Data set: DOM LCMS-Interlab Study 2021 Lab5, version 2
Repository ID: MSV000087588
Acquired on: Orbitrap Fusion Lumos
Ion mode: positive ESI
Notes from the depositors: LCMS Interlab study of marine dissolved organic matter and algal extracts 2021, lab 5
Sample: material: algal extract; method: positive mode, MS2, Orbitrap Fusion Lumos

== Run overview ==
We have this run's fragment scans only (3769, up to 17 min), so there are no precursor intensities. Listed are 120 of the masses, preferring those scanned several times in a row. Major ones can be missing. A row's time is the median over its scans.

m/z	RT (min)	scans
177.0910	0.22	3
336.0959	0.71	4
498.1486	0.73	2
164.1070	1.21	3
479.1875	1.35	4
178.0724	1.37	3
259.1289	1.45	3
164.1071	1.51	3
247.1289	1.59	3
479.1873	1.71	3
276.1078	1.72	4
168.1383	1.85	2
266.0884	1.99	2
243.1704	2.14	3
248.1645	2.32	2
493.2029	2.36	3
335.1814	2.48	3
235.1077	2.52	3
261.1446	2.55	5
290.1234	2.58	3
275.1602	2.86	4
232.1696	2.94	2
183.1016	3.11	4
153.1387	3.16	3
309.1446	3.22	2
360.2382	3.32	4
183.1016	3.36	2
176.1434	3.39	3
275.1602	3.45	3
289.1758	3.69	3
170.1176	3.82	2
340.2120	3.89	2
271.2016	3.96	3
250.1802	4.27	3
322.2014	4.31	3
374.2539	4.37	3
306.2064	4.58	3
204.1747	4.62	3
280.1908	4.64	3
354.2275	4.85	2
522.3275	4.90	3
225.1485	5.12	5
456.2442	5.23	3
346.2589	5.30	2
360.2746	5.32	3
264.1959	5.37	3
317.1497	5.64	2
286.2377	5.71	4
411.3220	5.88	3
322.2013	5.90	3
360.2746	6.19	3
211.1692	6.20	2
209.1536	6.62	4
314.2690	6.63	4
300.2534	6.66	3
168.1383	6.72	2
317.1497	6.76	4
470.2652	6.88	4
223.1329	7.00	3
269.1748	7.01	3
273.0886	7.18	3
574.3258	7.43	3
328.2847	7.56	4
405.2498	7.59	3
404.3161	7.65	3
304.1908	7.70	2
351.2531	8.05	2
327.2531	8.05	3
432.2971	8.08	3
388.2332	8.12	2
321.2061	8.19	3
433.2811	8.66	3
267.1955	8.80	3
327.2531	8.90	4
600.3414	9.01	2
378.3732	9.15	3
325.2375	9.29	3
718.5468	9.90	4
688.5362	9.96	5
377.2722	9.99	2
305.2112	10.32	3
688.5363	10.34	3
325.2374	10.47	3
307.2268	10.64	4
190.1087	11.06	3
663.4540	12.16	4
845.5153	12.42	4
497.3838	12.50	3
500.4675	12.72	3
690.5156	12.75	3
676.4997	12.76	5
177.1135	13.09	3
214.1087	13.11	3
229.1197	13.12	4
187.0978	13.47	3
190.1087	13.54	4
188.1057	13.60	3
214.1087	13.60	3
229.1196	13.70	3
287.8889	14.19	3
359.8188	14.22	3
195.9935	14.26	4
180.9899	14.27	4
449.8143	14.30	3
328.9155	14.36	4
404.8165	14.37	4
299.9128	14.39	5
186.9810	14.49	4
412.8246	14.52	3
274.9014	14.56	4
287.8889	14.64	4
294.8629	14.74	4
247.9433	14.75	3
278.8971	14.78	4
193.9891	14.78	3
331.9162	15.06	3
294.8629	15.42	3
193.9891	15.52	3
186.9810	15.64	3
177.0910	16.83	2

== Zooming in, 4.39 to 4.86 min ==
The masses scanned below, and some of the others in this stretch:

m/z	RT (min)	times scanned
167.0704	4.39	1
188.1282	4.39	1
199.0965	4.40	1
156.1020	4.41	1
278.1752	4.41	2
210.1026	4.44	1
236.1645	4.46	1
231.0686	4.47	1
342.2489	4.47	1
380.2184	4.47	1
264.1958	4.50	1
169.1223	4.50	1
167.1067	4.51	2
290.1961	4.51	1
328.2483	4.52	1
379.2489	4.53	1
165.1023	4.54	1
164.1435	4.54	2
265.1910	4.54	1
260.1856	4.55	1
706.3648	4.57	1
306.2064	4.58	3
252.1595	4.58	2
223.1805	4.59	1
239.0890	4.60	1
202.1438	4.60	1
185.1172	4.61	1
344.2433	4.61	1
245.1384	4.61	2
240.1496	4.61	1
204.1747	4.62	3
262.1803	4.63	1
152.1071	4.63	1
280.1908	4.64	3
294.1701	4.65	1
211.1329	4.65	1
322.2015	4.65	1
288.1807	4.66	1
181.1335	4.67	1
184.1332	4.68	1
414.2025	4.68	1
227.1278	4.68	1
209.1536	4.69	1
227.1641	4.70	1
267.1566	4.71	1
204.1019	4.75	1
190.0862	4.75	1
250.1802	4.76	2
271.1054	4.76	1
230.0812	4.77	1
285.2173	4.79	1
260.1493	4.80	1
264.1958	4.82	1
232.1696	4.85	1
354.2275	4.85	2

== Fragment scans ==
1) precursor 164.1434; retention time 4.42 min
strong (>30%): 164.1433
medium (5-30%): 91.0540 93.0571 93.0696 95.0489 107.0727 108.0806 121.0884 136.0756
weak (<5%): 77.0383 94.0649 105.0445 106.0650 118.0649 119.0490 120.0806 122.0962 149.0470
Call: Ion C11H18N+, likely [M+H]+ of C11H17N; structure open.
Structure candidates for C11H17N [M+H]+, most likely first: 2-butyl-5-ethylpyridine, CCCCc1ccc(CC)cn1: 18%; other: 82%
Fragment ions: 77.0383 C6H5+ (loss of C5H13N); 91.0540 C7H7+ (loss of C4H11N); 93.0571 C6H7N+•; 93.0696 C7H9+ (loss of C4H9N); 94.0649 C6H8N+ (loss of C5H10); 106.0650 C7H8N+ (loss of C4H10); 107.0727 C7H9N+•; 108.0806 C7H10N+ (loss of C4H8); 120.0806 C8H10N+ (loss of C3H8); 121.0884 C8H11N+•; 122.0962 C8H12N+ (loss of C3H6); 164.1433 C11H18N+ (precursor)

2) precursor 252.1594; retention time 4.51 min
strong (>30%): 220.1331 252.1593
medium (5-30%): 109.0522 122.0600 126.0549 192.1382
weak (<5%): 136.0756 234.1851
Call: Ion C14H22NO3+, likely [M+H]+ of C14H21NO3; structure open.
Structure candidates for C14H21NO3 [M+H]+, most likely first: COC(=O)CCCCCCCc1ccc(O)cn1 (in silico): 10%; other: 90%
Fragment ions: 122.0600 C7H8NO+; 126.0549 C6H8NO2+; 136.0756 C8H10NO+; 192.1382 C12H18NO+ (loss of C2H4O2); 220.1331 C13H18NO2+ (loss of CH4O); 252.1593 C14H22NO3+ (precursor)

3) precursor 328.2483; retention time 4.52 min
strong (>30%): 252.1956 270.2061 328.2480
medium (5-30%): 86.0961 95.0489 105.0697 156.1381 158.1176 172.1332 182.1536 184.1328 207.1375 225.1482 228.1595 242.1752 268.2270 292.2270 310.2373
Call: Ion C18H34NO4+, likely [M+H]+ of C18H33NO4; structure open.
Fragment ions: 86.0961 C5H12N+; 95.0489 C6H7O+; 105.0697 C8H9+; 156.1381 C9H18NO+; 158.1176 C8H16NO2+; 172.1332 C9H18NO2+; 182.1536 C11H20NO+; 184.1328 C10H18NO2+; 225.1482 C13H21O3+; 228.1595 C12H22NO3+; 242.1752 C13H24NO3+ (loss of C5H10O); 252.1956 C15H26NO2+ (loss of C3H8O2); 268.2270 C16H30NO2+ (loss of C2H4O2); 270.2061 C15H28NO3+ (loss of C3H6O); 292.2270 C18H30NO2+ (loss of 2 H2O); 310.2373 C18H32NO3+ (loss of H2O); 328.2480 C18H34NO4+ (precursor)

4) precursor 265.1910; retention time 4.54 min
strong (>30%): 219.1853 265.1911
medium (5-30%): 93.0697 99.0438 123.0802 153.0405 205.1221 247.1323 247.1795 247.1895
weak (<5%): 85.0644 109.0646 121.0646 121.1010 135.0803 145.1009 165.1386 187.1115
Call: The ion is C15H25N2O2+.
Fragment ions: 85.0644 C5H9O+; 93.0697 C7H9+; 99.0438 C5H7O2+; 109.0646 C7H9O+; 121.0646 C8H9O+; 121.1010 C9H13+; 123.0802 C8H11O+; 135.0803 C9H11O+; 145.1009 C11H13+; 165.1386 C10H17N2+; 187.1115 C13H15O+; 205.1221 C13H17O2+ (loss of C2H8N2); 219.1853 C14H23N2+ (loss of CH2O2); 247.1795 C15H23N2O+ (loss of H2O); 265.1911 C15H25N2O2+ (precursor)

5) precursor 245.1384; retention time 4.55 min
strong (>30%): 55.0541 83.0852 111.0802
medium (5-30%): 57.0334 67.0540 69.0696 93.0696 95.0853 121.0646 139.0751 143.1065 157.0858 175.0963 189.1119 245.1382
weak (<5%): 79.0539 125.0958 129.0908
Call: The ion is C12H21O5+.
Fragment ions: 55.0541 C4H7+; 57.0334 C3H5O+; 67.0540 C5H7+; 69.0696 C5H9+; 79.0539 C6H7+; 83.0852 C6H11+; 93.0696 C7H9+; 95.0853 C7H11+; 111.0802 C7H11O+; 121.0646 C8H9O+; 125.0958 C8H13O+; 129.0908 C7H13O2+; 139.0751 C8H11O2+; 143.1065 C8H15O2+; 157.0858 C8H13O3+ (loss of C4H8O2); 175.0963 C8H15O4+ (loss of C4H6O); 189.1119 C9H17O4+ (loss of C3H4O); 245.1382 C12H21O5+ (precursor)

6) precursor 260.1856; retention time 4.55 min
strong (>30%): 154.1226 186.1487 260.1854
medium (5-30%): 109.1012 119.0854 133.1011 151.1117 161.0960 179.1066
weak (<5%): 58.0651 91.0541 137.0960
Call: The ion is C13H26NO4+.
Fragment ions: 58.0651 C3H8N+; 91.0541 C7H7+; 109.1012 C8H13+; 119.0854 C9H11+; 133.1011 C10H13+; 137.0960 C9H13O+; 151.1117 C10H15O+; 154.1226 C9H16NO+; 161.0960 C11H13O+; 179.1066 C11H15O2+; 186.1487 C10H20NO2+ (loss of C3H6O2); 260.1854 C13H26NO4+ (precursor)

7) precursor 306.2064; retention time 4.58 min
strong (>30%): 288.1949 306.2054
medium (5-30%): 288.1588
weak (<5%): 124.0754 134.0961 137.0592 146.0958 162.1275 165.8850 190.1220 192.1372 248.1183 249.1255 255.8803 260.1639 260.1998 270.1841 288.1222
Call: The ion is C18H28NO3+.
Fragment ions: 124.0754 C7H10NO+; 134.0961 C9H12N+; 137.0592 C8H9O2+; 146.0958 C10H12N+; 162.1275 C11H16N+; 190.1220 C12H16NO+; 192.1372 C12H18NO+; 260.1639 C16H22NO2+ (loss of C2H6O); 260.1998 C17H26NO+ (loss of CH2O2); 270.1841 C18H24NO+ (loss of 2 H2O); 288.1949 C18H26NO2+ (loss of H2O); 306.2054 C18H28NO3+ (precursor)

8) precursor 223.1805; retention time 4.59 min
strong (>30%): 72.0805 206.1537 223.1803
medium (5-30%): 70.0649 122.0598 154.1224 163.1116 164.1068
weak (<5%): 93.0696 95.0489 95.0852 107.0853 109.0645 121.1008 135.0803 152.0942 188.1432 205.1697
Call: Ion C13H23N2O+, likely [M+H]+ of C13H22N2O; structure open.
Fragment ions: 70.0649 C4H8N+; 72.0805 C4H10N+; 93.0696 C7H9+; 95.0489 C6H7O+; 95.0852 C7H11+; 107.0853 C8H11+; 109.0645 C7H9O+; 121.1008 C9H13+; 122.0598 C7H8NO+; 135.0803 C9H11O+ (loss of C4H12N2); 154.1224 C9H16NO+ (loss of C4H7N); 163.1116 C11H15O+ (loss of C2H8N2); 164.1068 C10H14NO+ (loss of C3H9N); 188.1432 C13H18N+ (loss of H2O + NH3); 205.1697 C13H21N2+ (loss of H2O); 206.1537 C13H20NO+ (loss of NH3); 223.1803 C13H23N2O+ (precursor)

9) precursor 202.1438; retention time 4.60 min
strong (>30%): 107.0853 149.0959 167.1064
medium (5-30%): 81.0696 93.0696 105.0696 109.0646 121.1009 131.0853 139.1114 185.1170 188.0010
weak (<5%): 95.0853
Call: Ion C10H20NO3+, likely [M+NH4]+ of C10H16O3; structure open. Class: Lactones.
Structure candidates for C10H16O3 [M+NH4]+, most likely first: CC(=O)CCCCC1CCC(=O)O1 (in silico): 17%; CC(=O)CCC1CC(=O)OC1(C)C: 3%; 6,6-dimethyl-5-(2-oxopropyl)oxan-2-one, CC(=O)CC1CCC(=O)OC1(C)C: 3%; other: 77%
Fragment ions: 81.0696 C6H9+; 93.0696 C7H9+; 95.0853 C7H11+; 105.0696 C8H9+; 107.0853 C8H11+; 109.0646 C7H9O+; 121.1009 C9H13+; 131.0853 C10H11+; 139.1114 C9H15O+ (loss of CH5NO2); 149.0959 C10H13O+ (loss of 2 H2O + NH3); 167.1064 C10H15O2+ (loss of H2O + NH3); 185.1170 C10H17O3+ (loss of NH3)

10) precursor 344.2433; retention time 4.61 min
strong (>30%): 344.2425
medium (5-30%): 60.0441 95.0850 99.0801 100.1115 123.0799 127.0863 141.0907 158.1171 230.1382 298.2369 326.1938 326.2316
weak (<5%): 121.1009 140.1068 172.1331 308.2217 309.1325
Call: The ion is C18H34NO5+.
Fragment ions: 60.0441 C2H6NO+; 95.0850 C7H11+; 99.0801 C6H11O+; 100.1115 C6H14N+; 121.1009 C9H13+; 123.0799 C8H11O+; 140.1068 C8H14NO+; 141.0907 C8H13O2+; 158.1171 C8H16NO2+; 172.1331 C9H18NO2+; 230.1382 C11H20NO4+; 298.2369 C17H32NO3+ (loss of CH2O2); 308.2217 C18H30NO3+ (loss of 2 H2O); 326.2316 C18H32NO4+ (loss of H2O); 344.2425 C18H34NO5+ (precursor)

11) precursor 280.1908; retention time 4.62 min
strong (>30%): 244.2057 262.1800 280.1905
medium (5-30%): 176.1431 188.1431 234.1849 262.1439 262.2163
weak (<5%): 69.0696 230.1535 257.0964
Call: The ion is C16H26NO3+.
Structure candidates for C16H25NO3 [M+H]+, most likely first: Serratine, CC1(O)CC(O)C23CCCN4CCCC42C(=O)CC3C1: 9%; CC1CC(O)C23CCCN4CCCC42C(=O)CC3C1O: 6%; CC1CC(=O)C23CCCN4CCCC2(O)C4(O)CC3C1: 5%; other: 80%
Fragment ions: 69.0696 C5H9+; 176.1431 C12H18N+; 188.1431 C13H18N+ (loss of C3H8O3); 230.1535 C15H20NO+; 234.1849 C15H24NO+ (loss of CH2O2); 262.1800 C16H24NO2+ (loss of H2O); 280.1905 C16H26NO3+ (precursor)

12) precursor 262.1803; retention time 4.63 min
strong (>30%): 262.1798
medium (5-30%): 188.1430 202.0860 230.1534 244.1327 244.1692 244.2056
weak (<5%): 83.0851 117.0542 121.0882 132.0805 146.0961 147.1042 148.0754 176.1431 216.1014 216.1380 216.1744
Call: The ion is C16H24NO2+.
Fragment ions: 83.0851 C6H11+; 132.0805 C9H10N+; 146.0961 C10H12N+; 148.0754 C9H10NO+; 176.1431 C12H18N+ (loss of C4H6O2); 188.1430 C13H18N+ (loss of C3H6O2); 216.1380 C14H18NO+ (loss of C2H6O); 216.1744 C15H22N+ (loss of CH2O2); 230.1534 C15H20NO+ (loss of CH4O); 244.1692 C16H22NO+ (loss of H2O); 262.1798 C16H24NO2+ (precursor)

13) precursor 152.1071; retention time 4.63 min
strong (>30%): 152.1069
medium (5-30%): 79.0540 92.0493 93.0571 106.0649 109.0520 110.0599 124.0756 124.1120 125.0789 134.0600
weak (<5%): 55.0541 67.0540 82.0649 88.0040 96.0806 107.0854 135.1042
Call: The ion is C9H14NO+.
Fragment ions: 55.0541 C4H7+ (loss of C5H7NO); 67.0540 C5H7+ (loss of C4H7NO); 79.0540 C6H7+ (loss of C3H7NO); 82.0649 C5H8N+ (loss of C4H6O); 92.0493 C6H6N+ (loss of C3H8O); 93.0571 C6H7N+•; 96.0806 C6H10N+ (loss of C3H4O); 106.0649 C7H8N+ (loss of C2H6O); 107.0854 C8H11+ (loss of CH3NO); 109.0520 C6H7NO+•; 110.0599 C6H8NO+ (loss of C3H6); 124.0756 C7H10NO+ (loss of C2H4); 124.1120 C8H14N+ (loss of CO); 135.1042 C9H13N+•; 152.1069 C9H14NO+ (precursor)

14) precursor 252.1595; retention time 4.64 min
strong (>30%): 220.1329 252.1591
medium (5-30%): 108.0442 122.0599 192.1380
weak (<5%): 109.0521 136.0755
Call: Ion C14H22NO3+, likely [M+H]+ of C14H21NO3; structure open.
Structure candidates for C14H21NO3 [M+H]+, most likely first: COC(=O)CCCCCCCc1ccc(O)cn1 (in silico): 10%; other: 90%
Fragment ions: 108.0442 C6H6NO+; 122.0599 C7H8NO+; 136.0755 C8H10NO+; 192.1380 C12H18NO+ (loss of C2H4O2); 220.1329 C13H18NO2+ (loss of CH4O); 252.1591 C14H22NO3+ (precursor)

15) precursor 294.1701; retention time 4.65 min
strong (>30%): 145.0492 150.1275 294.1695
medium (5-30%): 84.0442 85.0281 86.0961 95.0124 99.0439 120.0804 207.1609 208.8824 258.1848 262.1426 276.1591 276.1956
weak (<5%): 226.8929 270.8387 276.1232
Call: The ion is C16H24NO4+.
Fragment ions: 84.0442 C4H6NO+; 85.0281 C4H5O2+; 86.0961 C5H12N+; 95.0124 C5H3O2+; 99.0439 C5H7O2+; 120.0804 C8H10N+; 145.0492 C6H9O4+; 150.1275 C10H16N+; 207.1609 C13H21NO+•; 262.1426 C15H20NO3+ (loss of CH4O); 276.1591 C16H22NO3+ (loss of H2O); 294.1695 C16H24NO4+ (precursor)

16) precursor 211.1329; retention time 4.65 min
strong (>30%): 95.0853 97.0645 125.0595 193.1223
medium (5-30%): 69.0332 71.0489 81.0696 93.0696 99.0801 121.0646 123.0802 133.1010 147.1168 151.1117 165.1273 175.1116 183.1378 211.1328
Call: The ion is C12H19O3+.
Structure candidates for C12H18O3 [M+H]+, most likely first: Pestatheranone A, CCCC(=O)CCCC1=C(C)C(=O)OC1: 15%; other: 85%
Fragment ions: 69.0332 C4H5O+; 71.0489 C4H7O+; 81.0696 C6H9+; 93.0696 C7H9+; 95.0853 C7H11+; 97.0645 C6H9O+; 99.0801 C6H11O+; 121.0646 C8H9O+ (loss of C4H10O2); 123.0802 C8H11O+ (loss of C4H8O2); 125.0595 C7H9O2+ (loss of C5H10O); 133.1010 C10H13+ (loss of C2H6O3); 147.1168 C11H15+ (loss of CH2O2 + H2O); 151.1117 C10H15O+ (loss of C2H4O2); 165.1273 C11H17O+ (loss of CH2O2); 175.1116 C12H15O+ (loss of 2 H2O); 183.1378 C11H19O2+ (loss of CO); 193.1223 C12H17O2+ (loss of H2O); 211.1328 C12H19O3+ (precursor)

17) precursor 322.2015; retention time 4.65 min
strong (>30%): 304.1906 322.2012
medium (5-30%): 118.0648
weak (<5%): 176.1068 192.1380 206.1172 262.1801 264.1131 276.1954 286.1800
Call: Ion C18H28NO4+, likely [M+H]+ of C18H27NO4; structure open.
Structure candidates for C18H27NO4 [M+H]+, most likely first: 7-[5-[(E)-3-oxooct-1-enyl]-1,3-oxazol-4-yl]heptanoic acid, CCCCCC(=O)C=Cc1ocnc1CCCCCCC(=O)O: 26%; other: 74%
Fragment ions: 118.0648 C8H8N+; 176.1068 C11H14NO+; 192.1380 C12H18NO+; 206.1172 C12H16NO2+; 262.1801 C16H24NO2+ (loss of C2H4O2); 276.1954 C17H26NO2+ (loss of CH2O2); 286.1800 C18H24NO2+ (loss of 2 H2O); 304.1906 C18H26NO3+ (loss of H2O); 322.2012 C18H28NO4+ (precursor)

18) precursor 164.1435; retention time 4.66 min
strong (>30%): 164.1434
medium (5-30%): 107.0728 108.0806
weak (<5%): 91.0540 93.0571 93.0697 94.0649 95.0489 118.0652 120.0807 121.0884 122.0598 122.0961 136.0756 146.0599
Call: Ion C11H18N+, likely [M+H]+ of C11H17N; structure open. Class: Pyridines and derivatives.
Structure candidates for C11H17N [M+H]+, most likely first: 2-butyl-5-ethylpyridine, CCCCc1ccc(CC)cn1: 26%; CCCCc1cncc(CC)c1 (in silico): 4%; other: 70%
Fragment ions: 91.0540 C7H7+ (loss of C4H11N); 93.0697 C7H9+ (loss of C4H9N); 94.0649 C6H8N+ (loss of C5H10); 107.0728 C7H9N+•; 108.0806 C7H10N+ (loss of C4H8); 120.0807 C8H10N+ (loss of C3H8); 121.0884 C8H11N+•; 122.0961 C8H12N+ (loss of C3H6); 164.1434 C11H18N+ (precursor)

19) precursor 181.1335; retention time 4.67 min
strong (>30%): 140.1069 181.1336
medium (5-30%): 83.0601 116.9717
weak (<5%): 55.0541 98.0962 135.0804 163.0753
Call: The ion is C10H17N2O+.
Fragment ions: 55.0541 C4H7+; 83.0601 C4H7N2+ (loss of C6H10O); 98.0962 C6H12N+ (loss of C4H5NO); 135.0804 C9H11O+ (loss of CH6N2); 140.1069 C8H14NO+ (loss of C2H3N); 181.1336 C10H17N2O+ (precursor)

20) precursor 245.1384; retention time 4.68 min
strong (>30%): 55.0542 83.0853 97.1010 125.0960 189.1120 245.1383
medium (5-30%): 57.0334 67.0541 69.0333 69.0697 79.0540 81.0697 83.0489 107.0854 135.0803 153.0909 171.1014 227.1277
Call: The ion is C12H21O5+.
Fragment ions: 55.0542 C4H7+; 57.0334 C3H5O+; 67.0541 C5H7+; 69.0333 C4H5O+; 69.0697 C5H9+; 79.0540 C6H7+; 81.0697 C6H9+; 83.0489 C5H7O+; 83.0853 C6H11+; 97.1010 C7H13+; 107.0854 C8H11+; 125.0960 C8H13O+; 135.0803 C9H11O+; 153.0909 C9H13O2+ (loss of C3H8O3); 171.1014 C9H15O3+ (loss of C3H6O2); 189.1120 C9H17O4+ (loss of C3H4O); 227.1277 C12H19O4+ (loss of H2O); 245.1383 C12H21O5+ (precursor)

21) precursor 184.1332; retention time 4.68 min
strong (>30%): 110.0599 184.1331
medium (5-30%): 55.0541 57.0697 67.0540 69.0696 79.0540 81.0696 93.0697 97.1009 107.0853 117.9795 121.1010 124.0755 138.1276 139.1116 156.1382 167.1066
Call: The ion is C10H18NO2+.
Fragment ions: 55.0541 C4H7+; 57.0697 C4H9+; 67.0540 C5H7+; 69.0696 C5H9+; 79.0540 C6H7+; 81.0696 C6H9+; 93.0697 C7H9+ (loss of C3H9NO2); 97.1009 C7H13+ (loss of C3H5NO2); 107.0853 C8H11+ (loss of C2H7NO2); 110.0599 C6H8NO+ (loss of C4H10O); 121.1010 C9H13+ (loss of CH5NO2); 124.0755 C7H10NO+ (loss of C3H8O); 138.1276 C9H16N+ (loss of CH2O2); 139.1116 C9H15O+ (loss of CH3NO); 156.1382 C9H18NO+ (loss of CO); 167.1066 C10H15O2+ (loss of NH3); 184.1331 C10H18NO2+ (precursor)

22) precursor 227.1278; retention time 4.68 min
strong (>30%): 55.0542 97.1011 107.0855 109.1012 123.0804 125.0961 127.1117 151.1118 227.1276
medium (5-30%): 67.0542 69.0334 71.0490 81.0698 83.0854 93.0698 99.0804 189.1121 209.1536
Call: The ion is C12H19O4+.
Fragment ions: 55.0542 C4H7+; 67.0542 C5H7+; 69.0334 C4H5O+; 71.0490 C4H7O+; 81.0698 C6H9+; 83.0854 C6H11+; 93.0698 C7H9+; 97.1011 C7H13+; 99.0804 C6H11O+; 107.0855 C8H11+; 109.1012 C8H13+; 123.0804 C8H11O+; 125.0961 C8H13O+; 127.1117 C8H15O+; 151.1118 C10H15O+ (loss of C2H4O3); 189.1121 C9H17O4+ (loss of C3H2); 227.1276 C12H19O4+ (precursor)

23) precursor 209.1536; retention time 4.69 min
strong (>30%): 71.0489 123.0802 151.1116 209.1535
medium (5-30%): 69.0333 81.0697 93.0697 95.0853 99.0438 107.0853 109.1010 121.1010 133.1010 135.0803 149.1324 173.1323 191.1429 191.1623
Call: The ion is C13H21O2+.
Fragment ions: 69.0333 C4H5O+; 71.0489 C4H7O+; 81.0697 C6H9+; 93.0697 C7H9+; 95.0853 C7H11+; 99.0438 C5H7O2+; 107.0853 C8H11+; 109.1010 C8H13+; 121.1010 C9H13+ (loss of C4H8O2); 123.0802 C8H11O+ (loss of C5H10O); 133.1010 C10H13+ (loss of C3H8O2); 135.0803 C9H11O+ (loss of C4H10O); 149.1324 C11H17+ (loss of C2H4O2); 151.1116 C10H15O+ (loss of C3H6O); 173.1323 C13H17+ (loss of 2 H2O); 191.1429 C13H19O+ (loss of H2O); 209.1535 C13H21O2+ (precursor)

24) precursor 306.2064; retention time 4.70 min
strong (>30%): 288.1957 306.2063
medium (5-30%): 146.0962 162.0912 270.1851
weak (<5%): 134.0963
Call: The ion is C18H28NO3+.
Fragment ions: 134.0963 C9H12N+; 146.0962 C10H12N+; 162.0912 C10H12NO+; 270.1851 C18H24NO+ (loss of 2 H2O); 288.1957 C18H26NO2+ (loss of H2O); 306.2063 C18H28NO3+ (precursor)

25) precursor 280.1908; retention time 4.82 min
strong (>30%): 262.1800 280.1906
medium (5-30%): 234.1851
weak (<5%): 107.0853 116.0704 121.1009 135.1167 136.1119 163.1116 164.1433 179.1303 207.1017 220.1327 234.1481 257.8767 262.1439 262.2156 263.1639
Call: The ion is C16H26NO3+.
Fragment ions: 107.0853 C8H11+; 116.0704 C5H10NO2+; 121.1009 C9H13+; 135.1167 C10H15+; 136.1119 C9H14N+; 163.1116 C11H15O+; 164.1433 C11H18N+; 207.1017 C12H15O3+ (loss of C4H11N); 220.1327 C13H18NO2+ (loss of C3H8O); 234.1481 C14H20NO2+ (loss of C2H6O); 234.1851 C15H24NO+ (loss of CH2O2); 262.1800 C16H24NO2+ (loss of H2O); 263.1639 C16H23O3+ (loss of NH3); 280.1906 C16H26NO3+ (precursor)

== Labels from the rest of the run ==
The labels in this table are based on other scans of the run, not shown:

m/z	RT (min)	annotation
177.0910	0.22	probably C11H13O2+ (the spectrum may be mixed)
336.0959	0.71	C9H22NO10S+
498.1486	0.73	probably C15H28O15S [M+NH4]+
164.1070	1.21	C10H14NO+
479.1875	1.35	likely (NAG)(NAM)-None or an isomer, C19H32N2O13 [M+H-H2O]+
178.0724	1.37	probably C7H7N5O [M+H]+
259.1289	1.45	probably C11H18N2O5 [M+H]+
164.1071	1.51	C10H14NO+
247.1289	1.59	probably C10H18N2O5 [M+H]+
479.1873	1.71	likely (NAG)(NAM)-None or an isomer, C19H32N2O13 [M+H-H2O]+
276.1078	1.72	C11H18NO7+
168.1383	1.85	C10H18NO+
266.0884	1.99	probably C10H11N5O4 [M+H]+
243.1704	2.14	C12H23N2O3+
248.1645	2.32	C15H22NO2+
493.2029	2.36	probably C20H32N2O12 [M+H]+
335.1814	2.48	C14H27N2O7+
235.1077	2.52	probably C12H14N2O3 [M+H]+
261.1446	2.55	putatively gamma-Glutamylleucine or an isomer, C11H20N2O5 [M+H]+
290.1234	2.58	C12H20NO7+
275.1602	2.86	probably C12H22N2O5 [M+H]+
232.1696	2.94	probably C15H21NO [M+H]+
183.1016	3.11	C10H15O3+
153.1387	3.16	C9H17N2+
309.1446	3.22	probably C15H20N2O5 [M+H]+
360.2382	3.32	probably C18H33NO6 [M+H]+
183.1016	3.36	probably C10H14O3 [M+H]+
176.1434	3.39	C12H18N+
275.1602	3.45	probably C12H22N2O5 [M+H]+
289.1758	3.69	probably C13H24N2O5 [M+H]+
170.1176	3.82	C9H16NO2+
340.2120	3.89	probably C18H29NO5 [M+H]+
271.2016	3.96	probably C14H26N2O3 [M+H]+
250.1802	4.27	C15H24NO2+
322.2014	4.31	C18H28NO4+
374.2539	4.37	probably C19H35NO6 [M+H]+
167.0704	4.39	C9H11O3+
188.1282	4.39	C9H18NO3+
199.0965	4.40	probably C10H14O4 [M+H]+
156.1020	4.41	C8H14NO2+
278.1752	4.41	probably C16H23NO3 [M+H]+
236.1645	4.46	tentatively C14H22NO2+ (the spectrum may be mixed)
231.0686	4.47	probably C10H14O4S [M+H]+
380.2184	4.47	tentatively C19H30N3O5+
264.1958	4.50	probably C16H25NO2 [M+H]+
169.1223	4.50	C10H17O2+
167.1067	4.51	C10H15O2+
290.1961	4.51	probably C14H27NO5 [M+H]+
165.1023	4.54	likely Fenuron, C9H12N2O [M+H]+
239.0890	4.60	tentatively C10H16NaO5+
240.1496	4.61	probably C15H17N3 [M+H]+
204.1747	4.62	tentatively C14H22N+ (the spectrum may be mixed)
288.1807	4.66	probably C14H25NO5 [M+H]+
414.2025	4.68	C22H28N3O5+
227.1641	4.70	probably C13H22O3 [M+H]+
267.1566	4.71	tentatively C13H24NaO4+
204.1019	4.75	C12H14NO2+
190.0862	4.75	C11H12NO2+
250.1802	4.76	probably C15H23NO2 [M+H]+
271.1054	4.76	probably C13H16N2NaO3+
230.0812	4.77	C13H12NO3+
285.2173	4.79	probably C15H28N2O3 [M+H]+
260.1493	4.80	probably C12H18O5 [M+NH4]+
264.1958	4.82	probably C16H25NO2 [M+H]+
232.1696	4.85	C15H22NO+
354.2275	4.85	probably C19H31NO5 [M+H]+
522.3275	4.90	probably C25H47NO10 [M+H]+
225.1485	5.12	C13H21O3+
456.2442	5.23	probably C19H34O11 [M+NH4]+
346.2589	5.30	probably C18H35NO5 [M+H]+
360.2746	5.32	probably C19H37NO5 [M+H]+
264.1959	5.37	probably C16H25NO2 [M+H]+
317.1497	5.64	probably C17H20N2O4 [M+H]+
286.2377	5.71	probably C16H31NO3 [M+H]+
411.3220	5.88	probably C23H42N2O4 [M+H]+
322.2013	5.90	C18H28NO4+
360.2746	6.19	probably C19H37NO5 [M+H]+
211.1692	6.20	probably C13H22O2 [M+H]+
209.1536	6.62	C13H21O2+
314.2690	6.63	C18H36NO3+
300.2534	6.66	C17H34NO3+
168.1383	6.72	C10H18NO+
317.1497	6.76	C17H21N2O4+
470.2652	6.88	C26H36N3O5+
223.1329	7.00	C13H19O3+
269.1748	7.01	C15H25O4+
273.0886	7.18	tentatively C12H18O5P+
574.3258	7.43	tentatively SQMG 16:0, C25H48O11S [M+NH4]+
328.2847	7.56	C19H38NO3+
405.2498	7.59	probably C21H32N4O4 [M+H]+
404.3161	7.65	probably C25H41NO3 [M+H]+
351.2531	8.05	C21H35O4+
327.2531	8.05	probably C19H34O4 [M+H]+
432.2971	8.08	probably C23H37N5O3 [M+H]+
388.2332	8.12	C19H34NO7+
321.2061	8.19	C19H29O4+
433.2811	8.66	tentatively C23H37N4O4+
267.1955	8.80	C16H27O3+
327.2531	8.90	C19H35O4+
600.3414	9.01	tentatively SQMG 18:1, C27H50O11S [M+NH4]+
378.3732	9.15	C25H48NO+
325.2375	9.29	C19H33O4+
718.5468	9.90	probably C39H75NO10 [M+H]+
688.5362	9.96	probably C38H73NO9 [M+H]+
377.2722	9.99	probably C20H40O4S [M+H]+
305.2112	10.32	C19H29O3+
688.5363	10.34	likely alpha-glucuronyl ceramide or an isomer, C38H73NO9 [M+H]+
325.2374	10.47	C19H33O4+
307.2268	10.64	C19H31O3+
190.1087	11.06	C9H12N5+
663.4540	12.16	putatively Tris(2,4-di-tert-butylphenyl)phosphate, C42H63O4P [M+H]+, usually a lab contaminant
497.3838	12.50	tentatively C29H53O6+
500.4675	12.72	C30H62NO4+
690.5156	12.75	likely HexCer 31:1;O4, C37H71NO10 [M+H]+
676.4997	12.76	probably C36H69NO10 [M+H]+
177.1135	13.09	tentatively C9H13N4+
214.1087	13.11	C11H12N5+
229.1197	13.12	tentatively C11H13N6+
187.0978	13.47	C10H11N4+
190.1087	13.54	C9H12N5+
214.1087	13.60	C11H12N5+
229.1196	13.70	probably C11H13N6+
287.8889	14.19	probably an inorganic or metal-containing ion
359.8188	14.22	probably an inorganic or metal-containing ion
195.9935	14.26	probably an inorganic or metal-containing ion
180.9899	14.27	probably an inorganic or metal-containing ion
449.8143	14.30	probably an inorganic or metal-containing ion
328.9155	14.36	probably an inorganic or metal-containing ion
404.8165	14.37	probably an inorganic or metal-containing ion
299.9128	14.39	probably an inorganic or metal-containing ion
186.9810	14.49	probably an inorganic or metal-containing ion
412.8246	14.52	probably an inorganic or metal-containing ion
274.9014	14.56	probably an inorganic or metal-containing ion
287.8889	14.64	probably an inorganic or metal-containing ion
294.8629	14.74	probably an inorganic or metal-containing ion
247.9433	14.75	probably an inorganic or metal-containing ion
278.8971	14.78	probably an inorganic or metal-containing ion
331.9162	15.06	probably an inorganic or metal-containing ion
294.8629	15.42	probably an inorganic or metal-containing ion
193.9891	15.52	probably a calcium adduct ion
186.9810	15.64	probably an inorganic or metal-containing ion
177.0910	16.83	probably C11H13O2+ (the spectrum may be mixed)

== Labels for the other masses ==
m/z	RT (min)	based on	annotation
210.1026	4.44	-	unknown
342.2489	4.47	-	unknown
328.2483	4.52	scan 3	probably C18H33NO4 [M+H]+
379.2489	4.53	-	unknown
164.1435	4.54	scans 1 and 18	probably C11H17N [M+H]+
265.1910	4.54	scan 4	C15H25N2O2+
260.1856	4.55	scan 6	C13H26NO4+
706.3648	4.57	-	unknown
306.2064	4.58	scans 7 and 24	C18H28NO3+
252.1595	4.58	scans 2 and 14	probably C14H21NO3 [M+H]+
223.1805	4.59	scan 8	probably C13H22N2O [M+H]+
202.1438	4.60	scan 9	probably C10H16O3 [M+NH4]+
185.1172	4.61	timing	probably [M+H]+ of the molecule that gives 202.1438 (C10H16O3)
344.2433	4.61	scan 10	C18H34NO5+
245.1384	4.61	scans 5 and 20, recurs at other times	C12H21O5+ (perhaps background, or a peak's tail)
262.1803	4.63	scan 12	C16H24NO2+
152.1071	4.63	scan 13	C9H14NO+
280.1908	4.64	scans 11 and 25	C16H26NO3+
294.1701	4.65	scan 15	C16H24NO4+
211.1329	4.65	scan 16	C12H19O3+
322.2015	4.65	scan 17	probably C18H27NO4 [M+H]+
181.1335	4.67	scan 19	C10H17N2O+
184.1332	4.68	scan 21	C10H18NO2+
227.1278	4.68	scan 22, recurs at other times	C12H19O4+ (perhaps background, or a peak's tail)
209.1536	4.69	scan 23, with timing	probably [M+H-H2O]+ of the molecule that gives 227.1641 (C13H22O3)
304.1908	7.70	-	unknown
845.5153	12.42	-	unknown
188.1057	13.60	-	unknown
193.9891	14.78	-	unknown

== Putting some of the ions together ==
- At 4.60 min, 2 masses probably come from one molecule, C10H16O3: 202.1438 [M+NH4]+ and 185.1172 [M+H]+.
- At 4.70 min, 2 masses probably come from one molecule, C13H22O3: 227.1641 [M+H]+ and 209.1536 [M+H-H2O]+.